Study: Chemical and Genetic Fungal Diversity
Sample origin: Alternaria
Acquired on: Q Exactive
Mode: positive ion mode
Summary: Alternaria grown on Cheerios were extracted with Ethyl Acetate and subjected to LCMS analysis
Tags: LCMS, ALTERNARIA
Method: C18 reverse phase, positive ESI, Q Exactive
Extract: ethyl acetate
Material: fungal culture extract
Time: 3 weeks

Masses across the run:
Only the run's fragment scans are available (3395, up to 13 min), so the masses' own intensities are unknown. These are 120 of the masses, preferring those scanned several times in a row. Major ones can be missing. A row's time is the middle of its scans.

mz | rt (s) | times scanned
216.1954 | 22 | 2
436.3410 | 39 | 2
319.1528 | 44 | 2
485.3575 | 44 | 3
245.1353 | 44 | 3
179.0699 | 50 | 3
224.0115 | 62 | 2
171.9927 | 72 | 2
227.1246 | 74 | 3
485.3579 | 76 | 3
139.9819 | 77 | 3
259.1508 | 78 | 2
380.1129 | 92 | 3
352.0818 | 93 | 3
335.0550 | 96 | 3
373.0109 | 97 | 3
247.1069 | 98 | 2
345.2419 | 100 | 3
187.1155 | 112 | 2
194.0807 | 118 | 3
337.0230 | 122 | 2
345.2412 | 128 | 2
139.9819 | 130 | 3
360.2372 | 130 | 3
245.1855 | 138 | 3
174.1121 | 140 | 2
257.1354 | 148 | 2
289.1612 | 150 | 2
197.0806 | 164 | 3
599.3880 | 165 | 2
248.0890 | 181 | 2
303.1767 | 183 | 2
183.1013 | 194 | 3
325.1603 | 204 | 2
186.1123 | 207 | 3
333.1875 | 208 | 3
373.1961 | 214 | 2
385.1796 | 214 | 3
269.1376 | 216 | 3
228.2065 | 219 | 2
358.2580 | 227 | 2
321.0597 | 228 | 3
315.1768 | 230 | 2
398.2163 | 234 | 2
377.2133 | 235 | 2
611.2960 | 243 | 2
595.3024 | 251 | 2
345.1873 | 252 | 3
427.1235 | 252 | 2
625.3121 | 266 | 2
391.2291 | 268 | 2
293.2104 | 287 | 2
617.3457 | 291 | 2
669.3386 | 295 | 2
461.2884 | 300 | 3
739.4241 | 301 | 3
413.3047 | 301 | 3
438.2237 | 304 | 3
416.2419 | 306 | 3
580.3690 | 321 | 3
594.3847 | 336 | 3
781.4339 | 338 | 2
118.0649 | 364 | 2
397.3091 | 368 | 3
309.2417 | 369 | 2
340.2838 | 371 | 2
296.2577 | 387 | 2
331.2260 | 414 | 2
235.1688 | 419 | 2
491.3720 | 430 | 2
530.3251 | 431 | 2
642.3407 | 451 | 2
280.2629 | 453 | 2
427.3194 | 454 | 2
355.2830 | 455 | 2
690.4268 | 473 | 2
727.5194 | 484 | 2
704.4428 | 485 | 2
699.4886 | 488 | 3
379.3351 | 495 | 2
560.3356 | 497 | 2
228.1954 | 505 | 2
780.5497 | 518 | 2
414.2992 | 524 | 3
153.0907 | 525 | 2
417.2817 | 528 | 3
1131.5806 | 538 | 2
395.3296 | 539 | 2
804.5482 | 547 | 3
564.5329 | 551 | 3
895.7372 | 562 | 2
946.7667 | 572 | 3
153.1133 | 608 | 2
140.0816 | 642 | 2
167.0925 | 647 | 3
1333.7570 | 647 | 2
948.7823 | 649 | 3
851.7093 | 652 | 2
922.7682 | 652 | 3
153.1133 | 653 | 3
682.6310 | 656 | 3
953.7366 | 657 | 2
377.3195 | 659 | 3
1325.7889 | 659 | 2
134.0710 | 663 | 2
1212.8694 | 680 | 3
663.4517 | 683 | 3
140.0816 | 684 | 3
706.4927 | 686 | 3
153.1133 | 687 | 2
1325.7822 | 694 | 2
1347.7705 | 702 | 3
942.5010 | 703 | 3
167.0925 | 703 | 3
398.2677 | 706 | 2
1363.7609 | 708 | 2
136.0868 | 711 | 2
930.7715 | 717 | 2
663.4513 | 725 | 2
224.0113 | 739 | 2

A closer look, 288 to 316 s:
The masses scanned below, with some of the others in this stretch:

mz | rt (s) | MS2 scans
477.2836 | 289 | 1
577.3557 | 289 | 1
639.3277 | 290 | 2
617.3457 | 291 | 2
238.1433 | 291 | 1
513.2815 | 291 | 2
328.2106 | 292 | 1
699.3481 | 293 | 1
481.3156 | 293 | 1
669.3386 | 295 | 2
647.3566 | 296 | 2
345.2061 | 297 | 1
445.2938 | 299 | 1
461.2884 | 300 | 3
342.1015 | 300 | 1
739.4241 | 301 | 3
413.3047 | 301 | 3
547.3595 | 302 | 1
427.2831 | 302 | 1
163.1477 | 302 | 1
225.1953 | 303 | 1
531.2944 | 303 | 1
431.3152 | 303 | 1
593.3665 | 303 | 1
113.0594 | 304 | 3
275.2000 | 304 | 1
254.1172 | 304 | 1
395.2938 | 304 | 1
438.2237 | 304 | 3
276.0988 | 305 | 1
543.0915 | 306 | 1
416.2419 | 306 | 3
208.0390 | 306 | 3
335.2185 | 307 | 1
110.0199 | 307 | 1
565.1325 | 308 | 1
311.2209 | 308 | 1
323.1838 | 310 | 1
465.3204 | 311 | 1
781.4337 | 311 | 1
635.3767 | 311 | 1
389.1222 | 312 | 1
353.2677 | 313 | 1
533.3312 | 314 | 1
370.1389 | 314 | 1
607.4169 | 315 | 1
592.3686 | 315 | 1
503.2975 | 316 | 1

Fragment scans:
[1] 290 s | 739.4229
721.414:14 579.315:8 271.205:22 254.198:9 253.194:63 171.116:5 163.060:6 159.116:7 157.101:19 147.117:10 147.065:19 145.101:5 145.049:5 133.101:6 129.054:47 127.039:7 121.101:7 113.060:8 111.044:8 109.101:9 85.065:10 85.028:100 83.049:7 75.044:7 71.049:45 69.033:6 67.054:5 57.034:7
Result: Tentatively CC1OC(OC2C(OC3CCC4(C)C(=CCC5C4CCC4(C)C5CC5OC6(CCC(CO)CO6)C(C)C54)C3)OC(CO)C(O)C2O)C(O)C(O)C1O or a related isomer (C39H62O13, [M+H]+). Likely class: Steroids and steroid derivatives.
Peak formulas, by exact mass: 57.034 = C3H5O+; 67.054 = C5H7+; 69.033 = C4H5O+; 71.049 = C4H7O+; 75.044 = C3H7O2+; 83.049 = C5H7O+; 85.028 = C4H5O2+; 85.065 = C5H9O+; 109.101 = C8H13+; 111.044 = C6H7O2+; 113.060 = C6H9O2+; 121.101 = C9H13+; 127.039 = C6H7O3+; 129.054 = C6H9O3+; 133.101 = C10H13+; 145.049 = C6H9O4+; 145.101 = C11H13+; 147.065 = C6H11O4+; 147.117 = C11H15+; 157.101 = C12H13+; 159.116 = C12H15+; 163.060 = C6H11O5+; 171.116 = C13H15+; 253.194 = C19H25+; 271.205 = C19H27O+; 579.315 = C31H47O10+; 721.414 = C39H61O12+ (H2O lost)

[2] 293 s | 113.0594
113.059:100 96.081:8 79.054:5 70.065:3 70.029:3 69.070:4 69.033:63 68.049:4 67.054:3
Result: Tentatively (Hydroxyethyl)methacrylate, C=C(C)C(=O)OCCO (C6H10O3, [M+H-H2O]+).
Peak formulas, by exact mass: 67.054 = C5H7+ (CH2O2 lost); 69.033 = C4H5O+ (C2H4O lost); 69.070 = C5H9+ (CO2 lost); 113.059 = C6H9O2+ (precursor)
Candidates for C6H10O3 [M+H-H2O]+, with the chance of each: 0.67 (Hydroxyethyl)methacrylate, C=C(C)C(=O)OCCO; 0.33 not listed

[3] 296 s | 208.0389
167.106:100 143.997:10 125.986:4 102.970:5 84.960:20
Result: Likely calcium adduct ion: CaC7H10N3O2+.

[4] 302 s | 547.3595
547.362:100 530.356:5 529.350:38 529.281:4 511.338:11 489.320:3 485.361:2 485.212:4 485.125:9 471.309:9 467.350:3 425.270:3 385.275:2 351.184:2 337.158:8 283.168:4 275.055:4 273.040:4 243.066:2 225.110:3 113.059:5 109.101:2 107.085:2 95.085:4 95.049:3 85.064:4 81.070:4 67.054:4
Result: Ion C30H52NaO7+, likely [M+Na]+ of C30H52O7; structure open.
Peak formulas, by exact mass: 67.054 = C5H7+; 81.070 = C6H9+; 85.064 = C5H9O+; 95.049 = C6H7O+; 95.085 = C7H11+; 107.085 = C8H11+; 109.101 = C8H13+; 113.059 = C6H9O2+; 225.110 = C10H18NaO4+; 283.168 = C19H23O2+; 467.350 = C29H48NaO3+ (CH4O4 lost); 485.361 = C29H50NaO4+ (CH2O3 lost); 529.350 = C30H50NaO6+ (H2O lost); 547.362 = C30H52NaO7+ (precursor)

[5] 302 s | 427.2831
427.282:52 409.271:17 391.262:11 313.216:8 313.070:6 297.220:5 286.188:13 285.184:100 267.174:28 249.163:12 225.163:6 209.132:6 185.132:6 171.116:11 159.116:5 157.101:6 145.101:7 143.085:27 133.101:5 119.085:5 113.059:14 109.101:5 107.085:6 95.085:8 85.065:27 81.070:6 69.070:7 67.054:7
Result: The ion is C27H39O4+.
Peak formulas, by exact mass: 67.054 = C5H7+; 69.070 = C5H9+; 81.070 = C6H9+; 85.065 = C5H9O+; 95.085 = C7H11+; 107.085 = C8H11+; 109.101 = C8H13+; 113.059 = C6H9O2+; 119.085 = C9H11+; 133.101 = C10H13+; 143.085 = C11H11+; 145.101 = C11H13+; 157.101 = C12H13+; 159.116 = C12H15+; 171.116 = C13H15+; 185.132 = C14H17+; 209.132 = C16H17+; 225.163 = C17H21+; 249.163 = C19H21+; 267.174 = C19H23O+; 285.184 = C19H25O2+; 297.220 = C21H29O+; 313.216 = C21H29O2+; 391.262 = C27H35O2+ (2 H2O lost); 427.282 = C27H39O4+ (precursor)

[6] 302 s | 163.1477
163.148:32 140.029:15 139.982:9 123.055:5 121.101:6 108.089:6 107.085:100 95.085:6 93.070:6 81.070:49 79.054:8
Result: The ion is C12H19+.
Peak formulas, by exact mass: 79.054 = C6H7+ (C6H12 lost); 81.070 = C6H9+ (C6H10 lost); 93.070 = C7H9+ (C5H10 lost); 95.085 = C7H11+ (C5H8 lost); 107.085 = C8H11+ (C4H8 lost); 121.101 = C9H13+ (C3H6 lost); 163.148 = C12H19+ (precursor)

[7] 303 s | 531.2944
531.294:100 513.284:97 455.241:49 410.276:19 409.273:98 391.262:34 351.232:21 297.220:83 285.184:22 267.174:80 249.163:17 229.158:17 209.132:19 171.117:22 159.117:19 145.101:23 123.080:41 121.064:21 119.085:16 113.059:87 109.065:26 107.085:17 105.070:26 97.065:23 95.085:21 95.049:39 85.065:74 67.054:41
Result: The ion is C30H43O8+.
Peak formulas, by exact mass: 67.054 = C5H7+; 85.065 = C5H9O+; 95.049 = C6H7O+; 95.085 = C7H11+; 97.065 = C6H9O+; 105.070 = C8H9+; 107.085 = C8H11+; 109.065 = C7H9O+; 113.059 = C6H9O2+; 119.085 = C9H11+; 121.064 = C8H9O+; 123.080 = C8H11O+; 145.101 = C11H13+; 159.117 = C12H15+; 171.117 = C13H15+; 209.132 = C16H17+; 229.158 = C16H21O+; 249.163 = C19H21+; 267.174 = C19H23O+; 285.184 = C19H25O2+; 297.220 = C21H29O+; 351.232 = C24H31O2+; 391.262 = C27H35O2+; 409.273 = C27H37O3+; 455.241 = C27H35O6+ (C3H8O2 lost); 513.284 = C30H41O7+ (H2O lost); 531.294 = C30H43O8+ (precursor)

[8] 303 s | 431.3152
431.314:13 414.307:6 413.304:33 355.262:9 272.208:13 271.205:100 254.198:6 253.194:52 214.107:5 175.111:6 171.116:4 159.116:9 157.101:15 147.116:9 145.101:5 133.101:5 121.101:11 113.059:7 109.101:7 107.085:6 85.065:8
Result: The ion is C27H43O4+. Likely class: Steroids and steroid derivatives.
Peak formulas, by exact mass: 85.065 = C5H9O+; 107.085 = C8H11+; 109.101 = C8H13+; 113.059 = C6H9O2+; 121.101 = C9H13+; 133.101 = C10H13+; 145.101 = C11H13+; 147.116 = C11H15+; 157.101 = C12H13+; 159.116 = C12H15+; 171.116 = C13H15+; 175.111 = C12H15O+; 253.194 = C19H25+; 271.205 = C19H27O+; 355.262 = C24H35O2+ (C3H8O2 lost); 413.304 = C27H41O3+ (H2O lost); 431.314 = C27H43O4+ (precursor)

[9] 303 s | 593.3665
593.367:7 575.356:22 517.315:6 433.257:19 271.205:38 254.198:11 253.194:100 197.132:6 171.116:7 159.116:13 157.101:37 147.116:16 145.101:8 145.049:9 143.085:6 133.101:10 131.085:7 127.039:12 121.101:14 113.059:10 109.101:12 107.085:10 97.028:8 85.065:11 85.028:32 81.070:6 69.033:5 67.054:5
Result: The ion is C33H53O9+. Likely class: Steroids and steroid derivatives.
Peak formulas, by exact mass: 67.054 = C5H7+; 69.033 = C4H5O+; 81.070 = C6H9+; 85.028 = C4H5O2+; 85.065 = C5H9O+; 97.028 = C5H5O2+; 107.085 = C8H11+; 109.101 = C8H13+; 113.059 = C6H9O2+; 121.101 = C9H13+; 127.039 = C6H7O3+; 131.085 = C10H11+; 133.101 = C10H13+; 143.085 = C11H11+; 145.049 = C6H9O4+; 145.101 = C11H13+; 147.116 = C11H15+; 157.101 = C12H13+; 159.116 = C12H15+; 171.116 = C13H15+; 197.132 = C15H17+; 253.194 = C19H25+; 271.205 = C19H27O+; 433.257 = C25H37O6+; 517.315 = C30H45O7+ (C3H8O2 lost); 575.356 = C33H51O8+ (H2O lost); 593.367 = C33H53O9+ (precursor)

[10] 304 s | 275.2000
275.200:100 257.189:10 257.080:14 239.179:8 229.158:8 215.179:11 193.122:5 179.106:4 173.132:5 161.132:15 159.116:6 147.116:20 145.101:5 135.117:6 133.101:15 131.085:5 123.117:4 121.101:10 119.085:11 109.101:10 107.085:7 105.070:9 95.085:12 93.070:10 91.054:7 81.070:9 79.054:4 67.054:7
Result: The ion is C18H27O2+. Likely class: Fatty Acyls.
Peak formulas, by exact mass: 67.054 = C5H7+; 79.054 = C6H7+; 81.070 = C6H9+; 91.054 = C7H7+; 93.070 = C7H9+; 95.085 = C7H11+; 105.070 = C8H9+; 107.085 = C8H11+; 109.101 = C8H13+; 119.085 = C9H11+; 121.101 = C9H13+; 123.117 = C9H15+; 131.085 = C10H11+; 133.101 = C10H13+; 135.117 = C10H15+; 145.101 = C11H13+; 147.116 = C11H15+; 159.116 = C12H15+; 161.132 = C12H17+; 173.132 = C13H17+; 179.106 = C11H15O2+ (C7H12 lost); 193.122 = C12H17O2+ (C6H10 lost); 215.179 = C16H23+ (C2H4O2 lost); 229.158 = C16H21O+ (C2H6O lost); 239.179 = C18H23+ (2 H2O lost); 257.189 = C18H25O+ (H2O lost); 275.200 = C18H27O2+ (precursor)

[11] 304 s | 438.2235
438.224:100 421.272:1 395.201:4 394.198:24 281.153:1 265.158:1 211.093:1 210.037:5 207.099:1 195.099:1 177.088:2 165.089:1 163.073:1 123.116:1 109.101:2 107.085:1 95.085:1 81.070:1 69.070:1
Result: Ion C24H33NNaO5+, likely [M+Na]+ of C24H33NO5; structure open.
Peak formulas, by exact mass: 69.070 = C5H9+; 81.070 = C6H9+; 95.085 = C7H11+; 107.085 = C8H11+; 109.101 = C8H13+; 123.116 = C9H15+; 163.073 = C8H12NaO2+; 165.089 = C8H14NaO2+; 177.088 = C9H14NaO2+; 195.099 = C9H16NaO3+; 207.099 = C10H16NaO3+; 210.037 = C7H9NNaO5+; 211.093 = C9H16NaO4+; 265.158 = C19H21O+; 281.153 = C19H21O2+; 394.198 = C22H29NNaO4+ (C2H4O lost); 438.224 = C24H33NNaO5+ (precursor)

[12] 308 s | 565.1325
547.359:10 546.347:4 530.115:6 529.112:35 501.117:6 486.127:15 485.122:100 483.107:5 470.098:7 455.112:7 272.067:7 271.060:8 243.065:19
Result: Ion C29H25O12+, likely [M+H]+ of C29H24O12; structure open.
Peak formulas, by exact mass: 243.065 = C14H11O4+; 271.060 = C15H11O5+; 455.112 = C27H19O7+; 483.107 = C28H19O8+; 485.122 = C28H21O8+ (CH4O4 lost); 501.117 = C28H21O9+ (CH2O2 + H2O lost); 529.112 = C29H21O10+ (2 H2O lost)
Candidates for C29H24O12 [M+H]+, with the chance of each: 0.13 COc1cc(O)c(C(=O)O)c(-c2c(C)cc(O)c(O)c2-c2c(O)c(O)cc(C)c2-c2cc(O)cc(O)c2C(=O)O)c1 (in silico); 0.87 not listed

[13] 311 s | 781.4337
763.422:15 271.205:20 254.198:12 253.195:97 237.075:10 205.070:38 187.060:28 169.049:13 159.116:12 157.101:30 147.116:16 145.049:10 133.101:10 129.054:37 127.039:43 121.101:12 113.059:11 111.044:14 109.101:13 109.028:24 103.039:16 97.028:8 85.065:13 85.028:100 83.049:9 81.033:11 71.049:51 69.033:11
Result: Ion C41H65O14+, likely [M+H]+ of C41H64O14; structure open. Likely class: Steroids and steroid derivatives.
Peak formulas, by exact mass: 69.033 = C4H5O+; 71.049 = C4H7O+; 81.033 = C5H5O+; 83.049 = C5H7O+; 85.028 = C4H5O2+; 85.065 = C5H9O+; 97.028 = C5H5O2+; 103.039 = C4H7O3+; 109.028 = C6H5O2+; 109.101 = C8H13+; 111.044 = C6H7O2+; 113.059 = C6H9O2+; 121.101 = C9H13+; 127.039 = C6H7O3+; 129.054 = C6H9O3+; 133.101 = C10H13+; 145.049 = C6H9O4+; 147.116 = C11H15+; 157.101 = C12H13+; 159.116 = C12H15+; 169.049 = C8H9O4+; 187.060 = C8H11O5+; 205.070 = C8H13O6+; 237.075 = C12H13O5+; 253.195 = C19H25+; 271.205 = C19H27O+; 763.422 = C41H63O13+ (H2O lost)

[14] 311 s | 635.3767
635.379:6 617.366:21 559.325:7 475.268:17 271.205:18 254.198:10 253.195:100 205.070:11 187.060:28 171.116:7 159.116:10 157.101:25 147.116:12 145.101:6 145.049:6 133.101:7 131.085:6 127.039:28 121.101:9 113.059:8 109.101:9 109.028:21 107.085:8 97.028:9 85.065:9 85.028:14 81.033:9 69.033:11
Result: Ion C35H55O10+, likely [M+H]+ of C35H54O10; structure open. Likely class: Steroids and steroid derivatives.
Peak formulas, by exact mass: 69.033 = C4H5O+; 81.033 = C5H5O+; 85.028 = C4H5O2+; 85.065 = C5H9O+; 97.028 = C5H5O2+; 107.085 = C8H11+; 109.028 = C6H5O2+; 109.101 = C8H13+; 113.059 = C6H9O2+; 121.101 = C9H13+; 127.039 = C6H7O3+; 131.085 = C10H11+; 133.101 = C10H13+; 145.049 = C6H9O4+; 145.101 = C11H13+; 147.116 = C11H15+; 157.101 = C12H13+; 159.116 = C12H15+; 171.116 = C13H15+; 187.060 = C8H11O5+; 205.070 = C8H13O6+; 253.195 = C19H25+; 271.205 = C19H27O+; 475.268 = C27H39O7+; 559.325 = C32H47O8+ (C3H8O2 lost); 617.366 = C35H53O9+ (H2O lost); 635.379 = C35H55O10+ (precursor)

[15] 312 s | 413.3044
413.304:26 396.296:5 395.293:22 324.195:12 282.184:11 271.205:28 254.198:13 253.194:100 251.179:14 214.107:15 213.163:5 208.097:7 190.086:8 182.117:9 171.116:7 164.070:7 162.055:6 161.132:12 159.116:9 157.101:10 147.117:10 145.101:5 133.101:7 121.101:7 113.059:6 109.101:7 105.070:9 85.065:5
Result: The ion is C27H41O3+. Likely class: Steroids and steroid derivatives.
Peak formulas, by exact mass: 85.065 = C5H9O+; 105.070 = C8H9+; 109.101 = C8H13+; 113.059 = C6H9O2+; 121.101 = C9H13+; 133.101 = C10H13+; 145.101 = C11H13+; 147.117 = C11H15+; 157.101 = C12H13+; 159.116 = C12H15+; 161.132 = C12H17+; 171.116 = C13H15+; 213.163 = C16H21+; 251.179 = C19H23+; 253.194 = C19H25+; 271.205 = C19H27O+; 395.293 = C27H39O2+ (H2O lost); 413.304 = C27H41O3+ (precursor)

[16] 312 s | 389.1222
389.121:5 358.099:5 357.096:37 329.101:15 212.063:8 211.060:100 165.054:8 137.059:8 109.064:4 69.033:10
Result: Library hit: 3-O-methylfunicone; C20H20O8; [M+H]+; CC=Cc1occ(C(=O)c2c(OC)cc(OC)cc2C(=O)OC)c(=O)c1OC. Compound class: Organooxygen compounds.
Peak formulas, by exact mass: 69.033 = C4H5O+; 109.064 = C7H9O+; 137.059 = C8H9O2+; 165.054 = C9H9O3+ (piece *c1coc(C=CC)c(OC)c1=O); 211.060 = C10H11O5+; 329.101 = C18H17O6+ (piece *c1cc(OC)cc(OC)c1C(=O)c1coc(C=CC)c(OC)c1=O); 357.096 = C19H17O7+ (CH4O lost); 389.121 = C20H21O8+ (precursor)

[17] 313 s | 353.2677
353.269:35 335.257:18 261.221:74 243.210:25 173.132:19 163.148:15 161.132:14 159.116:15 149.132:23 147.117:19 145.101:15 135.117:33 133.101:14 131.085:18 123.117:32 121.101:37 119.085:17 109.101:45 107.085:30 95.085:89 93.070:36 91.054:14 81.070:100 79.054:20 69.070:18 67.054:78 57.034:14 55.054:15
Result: The ion is C21H37O4+. Likely class: Fatty Acyls.
Peak formulas, by exact mass: 55.054 = C4H7+; 57.034 = C3H5O+; 67.054 = C5H7+; 69.070 = C5H9+; 79.054 = C6H7+; 81.070 = C6H9+; 91.054 = C7H7+; 93.070 = C7H9+; 95.085 = C7H11+; 107.085 = C8H11+; 109.101 = C8H13+; 119.085 = C9H11+; 121.101 = C9H13+; 123.117 = C9H15+; 131.085 = C10H11+; 133.101 = C10H13+; 135.117 = C10H15+; 145.101 = C11H13+; 147.117 = C11H15+; 149.132 = C11H17+; 159.116 = C12H15+; 161.132 = C12H17+; 163.148 = C12H19+; 173.132 = C13H17+; 243.210 = C18H27+; 261.221 = C18H29O+ (C3H8O3 lost); 335.257 = C21H35O3+ (H2O lost); 353.269 = C21H37O4+ (precursor)

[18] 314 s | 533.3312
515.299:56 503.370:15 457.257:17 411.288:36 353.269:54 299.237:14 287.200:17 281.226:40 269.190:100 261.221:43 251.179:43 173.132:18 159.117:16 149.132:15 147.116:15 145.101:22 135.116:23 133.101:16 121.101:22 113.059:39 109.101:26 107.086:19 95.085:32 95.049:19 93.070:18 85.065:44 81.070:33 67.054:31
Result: Ion C27H49O10+, likely [M+H]+ of C27H48O10; structure open. Likely class: Fatty Acyls. This scan alone may not settle the call.
Peak formulas, by exact mass: 67.054 = C5H7+; 81.070 = C6H9+; 85.065 = C5H9O+; 93.070 = C7H9+; 95.049 = C6H7O+; 95.085 = C7H11+; 107.086 = C8H11+; 109.101 = C8H13+; 113.059 = C6H9O2+; 121.101 = C9H13+; 133.101 = C10H13+; 135.116 = C10H15+; 145.101 = C11H13+; 147.116 = C11H15+; 149.132 = C11H17+; 159.117 = C12H15+; 173.132 = C13H17+; 251.179 = C19H23+; 261.221 = C18H29O+; 269.190 = C19H25O+; 281.226 = C21H29+; 287.200 = C19H27O2+; 353.269 = C21H37O4+

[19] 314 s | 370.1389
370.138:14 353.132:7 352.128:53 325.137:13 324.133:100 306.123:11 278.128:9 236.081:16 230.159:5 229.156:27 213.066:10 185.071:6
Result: Ion C19H20N3O5+, likely [M+H]+ of C19H19N3O5; structure open.
Peak formulas, by exact mass: 185.071 = C11H9N2O+; 213.066 = C12H9N2O2+; 236.081 = C14H10N3O+; 278.128 = C17H16N3O+ (C2H4O4 lost); 306.123 = C18H16N3O2+ (CH2O2 + H2O lost); 324.133 = C18H18N3O3+ (CH2O2 lost); 352.128 = C19H18N3O4+ (H2O lost); 370.138 = C19H20N3O5+ (precursor)

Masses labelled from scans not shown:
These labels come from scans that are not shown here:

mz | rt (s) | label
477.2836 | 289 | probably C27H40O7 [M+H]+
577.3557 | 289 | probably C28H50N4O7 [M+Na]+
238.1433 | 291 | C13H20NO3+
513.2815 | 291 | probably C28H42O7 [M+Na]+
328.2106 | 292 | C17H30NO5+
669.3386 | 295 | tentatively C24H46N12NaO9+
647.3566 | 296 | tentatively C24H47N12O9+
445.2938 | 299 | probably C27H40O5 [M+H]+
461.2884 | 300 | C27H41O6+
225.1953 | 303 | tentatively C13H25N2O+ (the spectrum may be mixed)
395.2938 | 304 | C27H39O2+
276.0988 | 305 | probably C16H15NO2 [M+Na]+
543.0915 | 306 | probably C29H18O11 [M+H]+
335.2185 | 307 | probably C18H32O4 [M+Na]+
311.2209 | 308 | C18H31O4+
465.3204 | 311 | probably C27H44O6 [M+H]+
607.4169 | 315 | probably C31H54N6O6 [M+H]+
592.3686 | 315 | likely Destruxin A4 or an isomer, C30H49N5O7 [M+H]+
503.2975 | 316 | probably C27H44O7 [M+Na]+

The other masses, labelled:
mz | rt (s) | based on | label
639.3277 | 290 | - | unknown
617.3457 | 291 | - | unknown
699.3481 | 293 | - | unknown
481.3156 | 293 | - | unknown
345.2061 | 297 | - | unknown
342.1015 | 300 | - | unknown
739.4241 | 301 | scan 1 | tentatively CC1OC(OC2C(OC3CCC4(C)C(=CCC5C4CCC4(C)C5CC5OC6(CCC(CO)CO6)C(C)C54)C3)OC(CO)C(O)C2O)C(O)C(O)C1O or an isomer, C39H62O13 [M+H]+
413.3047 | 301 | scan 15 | C27H41O3+
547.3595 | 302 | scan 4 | probably C30H52O7 [M+Na]+
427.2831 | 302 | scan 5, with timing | probably [M+H-H2O]+ of the molecule that gives 445.2938 (C27H40O5)
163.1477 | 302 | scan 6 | C12H19+
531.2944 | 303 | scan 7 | C30H43O8+
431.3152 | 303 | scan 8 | C27H43O4+
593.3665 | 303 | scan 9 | C33H53O9+
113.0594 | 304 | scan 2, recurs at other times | tentatively (Hydroxyethyl)methacrylate, C6H10O3 [M+H-H2O]+, usually a lab contaminant (perhaps background, or a peak's tail)
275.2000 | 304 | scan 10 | C18H27O2+
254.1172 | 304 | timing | probably [M+H]+ of the molecule that gives 276.0988 (C16H15NO2)
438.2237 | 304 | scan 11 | probably C24H33NO5 [M+Na]+
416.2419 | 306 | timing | probably [M+H]+ of the molecule that gives 438.2237 (C24H33NO5)
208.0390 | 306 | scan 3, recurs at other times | probably a calcium adduct ion (perhaps background, or a peak's tail)
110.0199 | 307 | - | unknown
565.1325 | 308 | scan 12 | probably C29H24O12 [M+H]+
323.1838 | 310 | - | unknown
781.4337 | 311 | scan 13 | probably C41H64O14 [M+H]+
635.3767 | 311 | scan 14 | probably C35H54O10 [M+H]+
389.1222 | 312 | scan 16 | putatively 3-O-methylfunicone, C20H20O8 [M+H]+
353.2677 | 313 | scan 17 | C21H37O4+
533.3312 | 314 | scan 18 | probably C27H48O10 [M+H]+
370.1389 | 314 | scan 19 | probably C19H19N3O5 [M+H]+

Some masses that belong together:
- At 299 s, 2 masses probably come from one molecule, C27H40O5: 445.2938 [M+H]+ and 427.2831 [M+H-H2O]+.
- At 304 s, 2 masses probably come from one molecule, C24H33NO5: 438.2237 [M+Na]+ and 416.2419 [M+H]+.
- At 305 s, 2 masses probably come from one molecule, C16H15NO2: 276.0988 [M+Na]+ and 254.1172 [M+H]+.